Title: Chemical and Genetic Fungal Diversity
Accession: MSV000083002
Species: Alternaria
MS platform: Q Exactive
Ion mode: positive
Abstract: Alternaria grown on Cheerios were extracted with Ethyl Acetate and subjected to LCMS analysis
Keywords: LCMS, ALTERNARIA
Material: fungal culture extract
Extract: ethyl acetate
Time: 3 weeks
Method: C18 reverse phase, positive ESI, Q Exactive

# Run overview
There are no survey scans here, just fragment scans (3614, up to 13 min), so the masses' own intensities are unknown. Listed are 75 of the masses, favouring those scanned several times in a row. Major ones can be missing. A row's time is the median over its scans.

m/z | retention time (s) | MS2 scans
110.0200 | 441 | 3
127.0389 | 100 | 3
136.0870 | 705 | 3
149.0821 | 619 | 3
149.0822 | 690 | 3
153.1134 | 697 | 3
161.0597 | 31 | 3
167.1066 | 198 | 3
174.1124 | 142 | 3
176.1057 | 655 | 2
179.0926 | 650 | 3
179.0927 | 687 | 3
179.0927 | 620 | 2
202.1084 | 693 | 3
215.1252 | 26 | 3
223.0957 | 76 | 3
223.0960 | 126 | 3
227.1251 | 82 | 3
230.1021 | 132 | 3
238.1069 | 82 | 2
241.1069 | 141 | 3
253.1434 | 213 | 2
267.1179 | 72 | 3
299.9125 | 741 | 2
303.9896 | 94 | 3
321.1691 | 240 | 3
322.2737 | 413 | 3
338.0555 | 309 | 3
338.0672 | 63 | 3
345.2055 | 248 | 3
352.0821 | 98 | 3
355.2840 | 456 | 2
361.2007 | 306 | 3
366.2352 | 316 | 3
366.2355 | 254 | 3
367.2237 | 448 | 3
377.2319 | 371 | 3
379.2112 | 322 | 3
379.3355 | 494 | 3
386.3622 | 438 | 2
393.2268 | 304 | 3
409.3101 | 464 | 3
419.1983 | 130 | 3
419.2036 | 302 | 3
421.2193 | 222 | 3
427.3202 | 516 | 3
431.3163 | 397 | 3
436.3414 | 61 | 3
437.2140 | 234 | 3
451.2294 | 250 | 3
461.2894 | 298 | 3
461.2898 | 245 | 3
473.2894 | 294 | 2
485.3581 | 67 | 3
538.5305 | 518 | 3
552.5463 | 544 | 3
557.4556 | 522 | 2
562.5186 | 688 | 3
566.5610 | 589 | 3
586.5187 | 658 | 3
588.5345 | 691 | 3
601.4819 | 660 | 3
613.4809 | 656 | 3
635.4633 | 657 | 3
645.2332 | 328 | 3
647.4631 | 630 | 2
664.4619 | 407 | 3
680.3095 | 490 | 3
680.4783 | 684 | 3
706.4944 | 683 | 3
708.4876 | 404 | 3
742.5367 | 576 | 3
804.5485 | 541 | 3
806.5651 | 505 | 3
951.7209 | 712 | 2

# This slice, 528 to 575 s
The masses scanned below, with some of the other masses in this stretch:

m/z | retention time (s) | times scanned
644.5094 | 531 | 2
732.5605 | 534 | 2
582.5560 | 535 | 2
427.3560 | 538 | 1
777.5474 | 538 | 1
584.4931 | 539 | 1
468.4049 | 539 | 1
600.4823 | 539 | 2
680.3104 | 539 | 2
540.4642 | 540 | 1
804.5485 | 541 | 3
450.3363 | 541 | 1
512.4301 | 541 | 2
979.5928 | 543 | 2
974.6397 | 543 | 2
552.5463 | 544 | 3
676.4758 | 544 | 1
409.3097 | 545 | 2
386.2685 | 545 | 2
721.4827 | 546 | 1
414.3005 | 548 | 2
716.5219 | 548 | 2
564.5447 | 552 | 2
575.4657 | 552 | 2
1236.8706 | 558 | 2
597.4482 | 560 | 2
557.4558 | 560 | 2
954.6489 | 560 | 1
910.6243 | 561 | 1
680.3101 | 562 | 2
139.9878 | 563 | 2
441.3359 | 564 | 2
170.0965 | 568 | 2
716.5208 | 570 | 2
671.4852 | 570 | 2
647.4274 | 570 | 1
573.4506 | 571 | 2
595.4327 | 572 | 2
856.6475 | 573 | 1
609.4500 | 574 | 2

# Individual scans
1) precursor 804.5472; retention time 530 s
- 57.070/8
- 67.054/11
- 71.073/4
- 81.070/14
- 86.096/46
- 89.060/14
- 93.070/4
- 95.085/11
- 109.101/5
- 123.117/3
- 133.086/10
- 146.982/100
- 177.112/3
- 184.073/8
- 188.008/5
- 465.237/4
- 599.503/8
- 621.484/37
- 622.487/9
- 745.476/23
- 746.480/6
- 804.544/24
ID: A weak lead: PC 36:4, C44H80NO8P, [M+Na]+. Confidence 0.60.
Peak formulas, by exact mass:
57.070 C4H9+
67.054 C5H7+
81.070 C6H9+
86.096 C5H12N+
93.070 C7H9+
95.085 C7H11+
109.101 C8H13+
146.982 C2H5NaO4P+
188.008 C4H8NNaO4P+
745.476 C41H71NaO8P+ loss of C3H9N
804.544 C44H80NNaO8P+ (precursor)

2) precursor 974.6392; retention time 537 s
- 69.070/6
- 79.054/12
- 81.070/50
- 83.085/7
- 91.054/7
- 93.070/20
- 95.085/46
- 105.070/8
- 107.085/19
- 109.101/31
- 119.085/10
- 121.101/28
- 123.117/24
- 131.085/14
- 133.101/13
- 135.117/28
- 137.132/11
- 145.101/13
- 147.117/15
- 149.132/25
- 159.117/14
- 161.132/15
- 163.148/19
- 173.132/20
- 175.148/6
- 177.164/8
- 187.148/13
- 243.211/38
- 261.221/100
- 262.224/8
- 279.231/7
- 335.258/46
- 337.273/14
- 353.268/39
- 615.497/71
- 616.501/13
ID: Low-mass fragments fit 173.132 C13H17+, 163.148 C12H19+, 161.132 C12H17+, 159.117 C12H15+, 149.132 C11H17+, 147.117 C11H15+, 145.101 C11H13+, 137.132 C10H17+, 135.117 C10H15+, 133.101 C10H13+, 131.085 C10H11+, 123.117 C9H15+, 119.085 C9H11+, 109.101 C8H13+, 107.085 C8H11+, 105.070 C8H9+, 95.085 C7H11+, 93.070 C7H9+, 91.054 C7H7+, 83.085 C6H11+, 81.070 C6H9+, 79.054 C6H7+, 69.070 C5H9+.

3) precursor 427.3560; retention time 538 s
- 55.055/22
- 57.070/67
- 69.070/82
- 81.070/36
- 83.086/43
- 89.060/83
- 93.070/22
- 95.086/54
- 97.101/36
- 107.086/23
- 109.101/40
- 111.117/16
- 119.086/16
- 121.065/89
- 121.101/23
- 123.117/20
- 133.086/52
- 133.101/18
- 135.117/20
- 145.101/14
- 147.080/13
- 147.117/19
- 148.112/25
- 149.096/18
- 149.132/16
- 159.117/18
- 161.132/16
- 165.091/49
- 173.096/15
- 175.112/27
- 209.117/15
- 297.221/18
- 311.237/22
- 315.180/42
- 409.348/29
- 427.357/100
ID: Ion formula C29H47O2+; adduct and structure open. A better scan would help confirm this. Confidence 0.90.
Peak formulas, by exact mass:
55.055 C4H7+
57.070 C4H9+
69.070 C5H9+
81.070 C6H9+
83.086 C6H11+
93.070 C7H9+
95.086 C7H11+
97.101 C7H13+
107.086 C8H11+
109.101 C8H13+
111.117 C8H15+
119.086 C9H11+
121.065 C8H9O+
123.117 C9H15+
133.101 C10H13+
135.117 C10H15+
145.101 C11H13+
147.080 C10H11O+
147.117 C11H15+
149.096 C10H13O+
149.132 C11H17+
159.117 C12H15+
161.132 C12H17+
165.091 C10H13O2+
173.096 C12H13O+
175.112 C12H15O+
297.221 C21H29O+
311.237 C22H31O+
409.348 C29H45O+ loss of H2O
427.357 C29H47O2+ (precursor)

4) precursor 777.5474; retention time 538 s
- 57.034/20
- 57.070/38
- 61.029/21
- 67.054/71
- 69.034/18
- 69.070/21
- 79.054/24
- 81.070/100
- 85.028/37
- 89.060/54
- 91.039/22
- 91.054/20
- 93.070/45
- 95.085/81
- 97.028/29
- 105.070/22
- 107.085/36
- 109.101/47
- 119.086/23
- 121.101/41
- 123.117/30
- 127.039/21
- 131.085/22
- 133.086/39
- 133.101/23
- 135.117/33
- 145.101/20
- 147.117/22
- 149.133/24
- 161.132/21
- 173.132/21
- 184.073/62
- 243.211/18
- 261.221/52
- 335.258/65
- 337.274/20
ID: Low-mass fragments fit 173.132 C13H17+, 161.132 C12H17+, 149.133 C11H17+, 147.117 C11H15+, 145.101 C11H13+, 135.117 C10H15+, 133.101 C10H13+, 133.086 C6H13O3+, 131.085 C10H11+, 127.039 C6H7O3+, 123.117 C9H15+, 119.086 C9H11+, 109.101 C8H13+, 107.085 C8H11+, 105.070 C8H9+, 97.028 C5H5O2+, 95.085 C7H11+, 93.070 C7H9+, 91.054 C7H7+, 91.039 C3H7O3+, 89.060 C4H9O2+, 85.028 C4H5O2+, 81.070 C6H9+, 79.054 C6H7+, 69.070 C5H9+, 69.034 C4H5O+, 67.054 C5H7+, 61.029 C2H5O2+, 57.070 C4H9+, 57.034 C3H5O+. Often a marker: 133.086 (polyethylene glycol unit), 91.054 (benzyl or tropylium), 89.060 (polyethylene glycol unit); isomers are possible.

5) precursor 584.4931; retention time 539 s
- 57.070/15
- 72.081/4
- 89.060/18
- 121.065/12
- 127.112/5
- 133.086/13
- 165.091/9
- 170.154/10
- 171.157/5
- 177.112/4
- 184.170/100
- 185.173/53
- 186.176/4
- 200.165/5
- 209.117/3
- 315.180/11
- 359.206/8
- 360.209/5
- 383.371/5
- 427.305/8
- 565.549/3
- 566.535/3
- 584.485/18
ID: Low-mass fragments fit 170.154 C10H20NO+, 165.091 C10H13O2+, 133.086 C6H13O3+, 127.112 C8H15O+, 121.065 C8H9O+, 89.060 C4H9O2+, 57.070 C4H9+. Often a marker: 89.060 (polyethylene glycol unit); isomers are possible.

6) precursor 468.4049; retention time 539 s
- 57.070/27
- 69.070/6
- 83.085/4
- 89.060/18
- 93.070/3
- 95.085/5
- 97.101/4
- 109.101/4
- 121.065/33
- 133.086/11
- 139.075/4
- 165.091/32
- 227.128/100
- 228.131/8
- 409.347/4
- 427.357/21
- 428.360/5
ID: Best ion formula, uncertain: C28H54NO4+. Confidence 0.81.
Peak formulas, by exact mass:
57.070 C4H9+
69.070 C5H9+
95.085 C7H11+
121.065 C8H9O+
139.075 C8H11O2+
165.091 C10H13O2+
227.128 C12H19O4+

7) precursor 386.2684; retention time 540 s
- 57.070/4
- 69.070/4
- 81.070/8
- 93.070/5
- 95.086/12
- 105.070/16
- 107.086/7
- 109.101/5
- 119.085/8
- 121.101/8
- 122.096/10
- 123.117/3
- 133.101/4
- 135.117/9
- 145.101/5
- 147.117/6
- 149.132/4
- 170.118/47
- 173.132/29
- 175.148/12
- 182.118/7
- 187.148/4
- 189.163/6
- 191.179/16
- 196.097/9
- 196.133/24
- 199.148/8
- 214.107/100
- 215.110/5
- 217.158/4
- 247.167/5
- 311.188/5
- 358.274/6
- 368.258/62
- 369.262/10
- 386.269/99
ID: Likely formula C24H35NO3 ([M+H]+, ion C24H36NO3+). Confidence 0.90.
Peak formulas, by exact mass:
57.070 C4H9+
81.070 C6H9+
93.070 C7H9+
95.086 C7H11+
105.070 C8H9+
107.086 C8H11+
109.101 C8H13+
119.085 C9H11+
122.096 C8H12N+
135.117 C10H15+
145.101 C11H13+
147.117 C11H15+
149.132 C11H17+
170.118 C9H16NO2+
173.132 C13H17+
175.148 C13H19+
182.118 C10H16NO2+
187.148 C14H19+
189.163 C14H21+
191.179 C14H23+
196.097 C10H14NO3+
196.133 C11H18NO2+
199.148 C15H19+
358.274 C23H36NO2+ loss of CO
368.258 C24H34NO2+ loss of H2O
386.269 C24H36NO3+ (precursor)

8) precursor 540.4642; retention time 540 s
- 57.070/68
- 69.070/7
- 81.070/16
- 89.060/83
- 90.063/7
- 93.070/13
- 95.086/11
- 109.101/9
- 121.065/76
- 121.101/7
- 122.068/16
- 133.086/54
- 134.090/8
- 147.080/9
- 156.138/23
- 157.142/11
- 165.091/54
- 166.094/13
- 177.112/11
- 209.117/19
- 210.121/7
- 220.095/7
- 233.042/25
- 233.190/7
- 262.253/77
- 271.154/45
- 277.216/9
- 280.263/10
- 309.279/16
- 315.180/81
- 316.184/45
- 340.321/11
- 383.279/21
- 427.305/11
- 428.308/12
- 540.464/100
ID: Low-mass fragments fit 165.091 C10H13O2+, 156.138 C9H18NO+, 133.086 C6H13O3+, 121.065 C8H9O+, 109.101 C8H13+, 95.086 C7H11+, 93.070 C7H9+, 89.060 C4H9O2+, 81.070 C6H9+, 69.070 C5H9+, 57.070 C4H9+. Often a marker: 133.086 (polyethylene glycol unit), 89.060 (polyethylene glycol unit); isomers are possible.

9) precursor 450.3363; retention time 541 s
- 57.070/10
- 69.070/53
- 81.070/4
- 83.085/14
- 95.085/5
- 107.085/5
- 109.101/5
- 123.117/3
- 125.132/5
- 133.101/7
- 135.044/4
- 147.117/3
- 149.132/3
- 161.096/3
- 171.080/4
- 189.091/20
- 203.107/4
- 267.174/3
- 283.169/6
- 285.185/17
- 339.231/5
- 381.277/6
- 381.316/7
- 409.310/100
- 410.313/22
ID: Formula candidates: C30H44NO2+, score 0.74. Under C30H44NO2+: assigned product ions: 409.310 C28H41O2+, 381.316 C27H41O+, 339.231 C23H31O2+, 285.185 C19H25O2+, 283.169 C19H23O2+, 203.107 C13H15O2+, 189.091 C12H13O2+, 171.080 C12H11O+, 133.101 C10H13+, 125.132 C9H17+, 109.101 C8H13+, 107.085 C8H11+, 95.085 C7H11+, 83.085 C6H11+, 81.070 C6H9+, 69.070 C5H9+, 57.070 C4H9+.

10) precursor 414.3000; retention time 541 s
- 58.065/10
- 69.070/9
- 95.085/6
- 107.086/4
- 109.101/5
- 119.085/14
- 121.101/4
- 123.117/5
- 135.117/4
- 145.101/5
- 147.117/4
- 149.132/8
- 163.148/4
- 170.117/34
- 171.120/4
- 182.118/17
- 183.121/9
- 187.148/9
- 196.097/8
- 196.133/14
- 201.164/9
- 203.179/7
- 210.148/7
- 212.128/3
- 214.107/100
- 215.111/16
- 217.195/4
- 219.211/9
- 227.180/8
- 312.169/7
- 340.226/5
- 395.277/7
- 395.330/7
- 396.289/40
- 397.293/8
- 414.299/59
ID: Likely formula C26H39NO3 ([M+H]+, ion C26H40NO3+). Confidence 0.99.
Peak formulas, by exact mass:
58.065 C3H8N+
69.070 C5H9+
95.085 C7H11+
109.101 C8H13+
119.085 C9H11+
123.117 C9H15+
135.117 C10H15+
145.101 C11H13+
147.117 C11H15+
149.132 C11H17+
170.117 C9H16NO2+
182.118 C10H16NO2+
187.148 C14H19+
196.097 C10H14NO3+
196.133 C11H18NO2+
201.164 C15H21+
203.179 C15H23+
210.148 C12H20NO2+
219.211 C16H27+
227.180 C17H23+
340.226 C22H30NO2+ loss of C4H10O
396.289 C26H38NO2+ loss of H2O
414.299 C26H40NO3+ (precursor)
Candidates for C26H39NO3 [M+H]+, with the chance of each:
CC=C(C)C1C=CC2CC(C)CC(C)C2C1C(O)=C1C(=O)C(C(C)CC)N(C)C1=O (0.28)
Trichobotrysin E, CC=C(C)C1C(C)=CC2CCCC(C)C2C1C(O)=C1C(=O)C(C(C)CC)N(C)C1=O (0.17)
something else (0.55)

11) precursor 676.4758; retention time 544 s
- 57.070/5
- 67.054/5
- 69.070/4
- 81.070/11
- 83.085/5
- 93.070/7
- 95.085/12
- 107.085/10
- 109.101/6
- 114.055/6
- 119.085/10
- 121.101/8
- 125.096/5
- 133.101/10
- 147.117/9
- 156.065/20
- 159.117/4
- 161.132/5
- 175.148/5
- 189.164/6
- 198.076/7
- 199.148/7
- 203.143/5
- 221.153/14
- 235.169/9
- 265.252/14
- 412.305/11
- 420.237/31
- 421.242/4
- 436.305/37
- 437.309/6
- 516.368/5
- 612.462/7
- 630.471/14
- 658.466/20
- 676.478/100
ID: Formula candidates: C39H66NO8+, score 0.76. If right, neutral C39H65NO8, [M+H]+. Under C39H66NO8+: fragments: 658.466 C39H64NO7+, 630.471 C38H64NO6+, 612.462 C38H62NO5+, 516.368 C31H50NO5+, 436.305 C25H42NO5+, 420.237 C23H34NO6+, 412.305 C23H42NO5+, 265.252 C18H33O+, 235.169 C15H23O2+, 221.153 C14H21O2+, 203.143 C14H19O+, 199.148 C15H19+, 198.076 C9H12NO4+, 189.164 C14H21+, 175.148 C13H19+, 161.132 C12H17+, 159.117 C12H15+, 156.065 C7H10NO3+, 147.117 C11H15+, 133.101 C10H13+, 125.096 C8H13O+, 119.085 C9H11+, 114.055 C5H8NO2+, 109.101 C8H13+, 107.085 C8H11+, 95.085 C7H11+, 93.070 C7H9+, 83.085 C6H11+, 81.070 C6H9+, 69.070 C5H9+, 67.054 C5H7+, 57.070 C4H9+. Mass differences fit H2O to 658.466, CH2O2 to 630.471.

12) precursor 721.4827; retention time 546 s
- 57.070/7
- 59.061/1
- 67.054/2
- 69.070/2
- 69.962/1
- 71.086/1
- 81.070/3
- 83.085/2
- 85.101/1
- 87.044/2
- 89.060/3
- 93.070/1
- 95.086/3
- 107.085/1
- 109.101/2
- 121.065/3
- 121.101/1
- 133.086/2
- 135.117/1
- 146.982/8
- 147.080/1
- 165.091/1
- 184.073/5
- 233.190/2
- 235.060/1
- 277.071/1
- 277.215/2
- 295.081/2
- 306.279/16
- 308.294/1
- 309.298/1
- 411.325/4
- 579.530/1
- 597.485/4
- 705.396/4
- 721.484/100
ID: Low-mass fragments fit 135.117 C10H15+, 133.086 C6H13O3+, 121.065 C8H9O+, 109.101 C8H13+, 107.085 C8H11+, 95.086 C7H11+, 93.070 C7H9+, 89.060 C4H9O2+, 87.044 C4H7O2+, 85.101 C6H13+, 83.085 C6H11+, 81.070 C6H9+, 71.086 C5H11+, 69.070 C5H9+, 67.054 C5H7+, 59.061 C2H7N2+, 57.070 C4H9+. Often a marker: 89.060 (polyethylene glycol unit); isomers are possible.

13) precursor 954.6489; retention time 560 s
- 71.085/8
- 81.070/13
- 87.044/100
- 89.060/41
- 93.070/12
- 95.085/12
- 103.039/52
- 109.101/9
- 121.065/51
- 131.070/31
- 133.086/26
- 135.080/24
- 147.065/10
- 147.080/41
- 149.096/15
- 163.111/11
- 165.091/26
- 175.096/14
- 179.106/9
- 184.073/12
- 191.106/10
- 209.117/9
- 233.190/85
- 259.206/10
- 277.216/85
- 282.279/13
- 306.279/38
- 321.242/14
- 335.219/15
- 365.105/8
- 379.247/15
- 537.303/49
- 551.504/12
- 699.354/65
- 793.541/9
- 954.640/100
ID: Low-mass fragments fit 163.111 C11H15O+, 149.096 C10H13O+, 135.080 C9H11O+, 133.086 C6H13O3+, 131.070 C6H11O3+, 121.065 C8H9O+, 109.101 C8H13+, 103.039 C4H7O3+, 95.085 C7H11+, 93.070 C7H9+, 89.060 C4H9O2+, 87.044 C4H7O2+, 81.070 C6H9+, 71.085 C5H11+. Often a marker: 133.086 (polyethylene glycol unit), 89.060 (polyethylene glycol unit); isomers are possible.

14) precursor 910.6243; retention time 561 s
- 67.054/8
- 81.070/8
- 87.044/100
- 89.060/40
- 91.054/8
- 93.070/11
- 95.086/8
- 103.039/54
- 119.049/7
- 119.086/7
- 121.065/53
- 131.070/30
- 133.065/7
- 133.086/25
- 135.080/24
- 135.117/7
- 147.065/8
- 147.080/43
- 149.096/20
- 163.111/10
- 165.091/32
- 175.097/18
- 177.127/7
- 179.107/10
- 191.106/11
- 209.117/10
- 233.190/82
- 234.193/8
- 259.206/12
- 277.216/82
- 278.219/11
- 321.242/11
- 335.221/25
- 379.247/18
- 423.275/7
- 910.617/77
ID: Low-mass fragments fit 165.091 C10H13O2+, 163.111 C11H15O+, 149.096 C10H13O+, 147.065 C6H11O4+, 135.117 C10H15+, 135.080 C9H11O+, 133.086 C6H13O3+, 131.070 C6H11O3+, 121.065 C8H9O+, 119.086 C9H11+, 103.039 C4H7O3+, 95.086 C7H11+, 93.070 C7H9+, 91.054 C7H7+, 89.060 C4H9O2+, 87.044 C4H7O2+, 81.070 C6H9+, 67.054 C5H7+. Often a marker: 133.086 (polyethylene glycol unit), 89.060 (polyethylene glycol unit); isomers are possible.

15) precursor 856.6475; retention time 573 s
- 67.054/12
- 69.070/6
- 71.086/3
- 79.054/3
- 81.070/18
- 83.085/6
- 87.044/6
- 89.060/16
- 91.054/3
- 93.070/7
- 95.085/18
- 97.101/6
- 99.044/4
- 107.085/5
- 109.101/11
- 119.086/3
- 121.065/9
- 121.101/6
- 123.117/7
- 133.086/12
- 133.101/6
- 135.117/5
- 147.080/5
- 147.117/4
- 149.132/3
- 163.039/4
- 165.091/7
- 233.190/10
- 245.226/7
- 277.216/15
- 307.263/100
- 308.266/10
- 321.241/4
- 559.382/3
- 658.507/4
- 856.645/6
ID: Low-mass fragments fit 165.091 C10H13O2+, 135.117 C10H15+, 133.101 C10H13+, 133.086 C6H13O3+, 123.117 C9H15+, 121.065 C8H9O+, 109.101 C8H13+, 97.101 C7H13+, 95.085 C7H11+, 93.070 C7H9+, 89.060 C4H9O2+, 87.044 C4H7O2+, 83.085 C6H11+, 81.070 C6H9+, 69.070 C5H9+, 67.054 C5H7+. Often a marker: 89.060 (polyethylene glycol unit); isomers are possible.

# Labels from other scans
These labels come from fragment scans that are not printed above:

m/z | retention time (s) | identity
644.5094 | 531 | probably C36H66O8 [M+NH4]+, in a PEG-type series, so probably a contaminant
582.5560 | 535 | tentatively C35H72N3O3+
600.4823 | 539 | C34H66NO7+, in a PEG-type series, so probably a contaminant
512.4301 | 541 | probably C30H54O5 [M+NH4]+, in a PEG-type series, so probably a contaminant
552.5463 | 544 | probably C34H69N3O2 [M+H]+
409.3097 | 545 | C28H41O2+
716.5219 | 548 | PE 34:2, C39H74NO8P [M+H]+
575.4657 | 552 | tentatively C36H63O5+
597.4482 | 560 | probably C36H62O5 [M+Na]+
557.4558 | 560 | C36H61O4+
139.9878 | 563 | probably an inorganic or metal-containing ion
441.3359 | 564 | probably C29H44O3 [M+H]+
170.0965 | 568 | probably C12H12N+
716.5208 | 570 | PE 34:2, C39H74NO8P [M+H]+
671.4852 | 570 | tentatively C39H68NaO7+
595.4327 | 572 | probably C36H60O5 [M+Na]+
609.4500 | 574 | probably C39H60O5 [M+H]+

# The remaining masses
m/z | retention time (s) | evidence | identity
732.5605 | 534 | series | likely an ethoxylated polymer, in a series 44.026 Da apart in neutral mass
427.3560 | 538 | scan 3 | probably C29H47O2+
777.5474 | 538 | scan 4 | unknown
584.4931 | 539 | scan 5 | unknown
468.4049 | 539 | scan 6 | tentatively C28H54NO4+, in a PEG-type series, so probably a contaminant
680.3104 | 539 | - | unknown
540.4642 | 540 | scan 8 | unknown
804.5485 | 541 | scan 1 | tentatively PC 36:4, C44H80NO8P [M+Na]+
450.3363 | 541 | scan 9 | unknown
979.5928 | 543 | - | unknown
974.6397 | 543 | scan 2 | unknown
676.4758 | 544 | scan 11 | unknown
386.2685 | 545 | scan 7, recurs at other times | probably C24H35NO3 [M+H]+ (perhaps background, or a peak's tail)
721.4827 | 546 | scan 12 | unknown
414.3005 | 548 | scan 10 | probably C26H39NO3 [M+H]+
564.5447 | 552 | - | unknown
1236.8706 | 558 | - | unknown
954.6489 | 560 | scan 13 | unknown
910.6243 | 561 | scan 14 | unknown
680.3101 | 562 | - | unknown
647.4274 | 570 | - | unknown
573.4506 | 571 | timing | probably [M+H]+ of the molecule that gives 595.4327 (C36H60O5)
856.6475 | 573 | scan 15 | unknown

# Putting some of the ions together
- At 572 s, 2 masses probably come from one molecule, C36H60O5: 595.4327 [M+Na]+ and 573.4506 [M+H]+.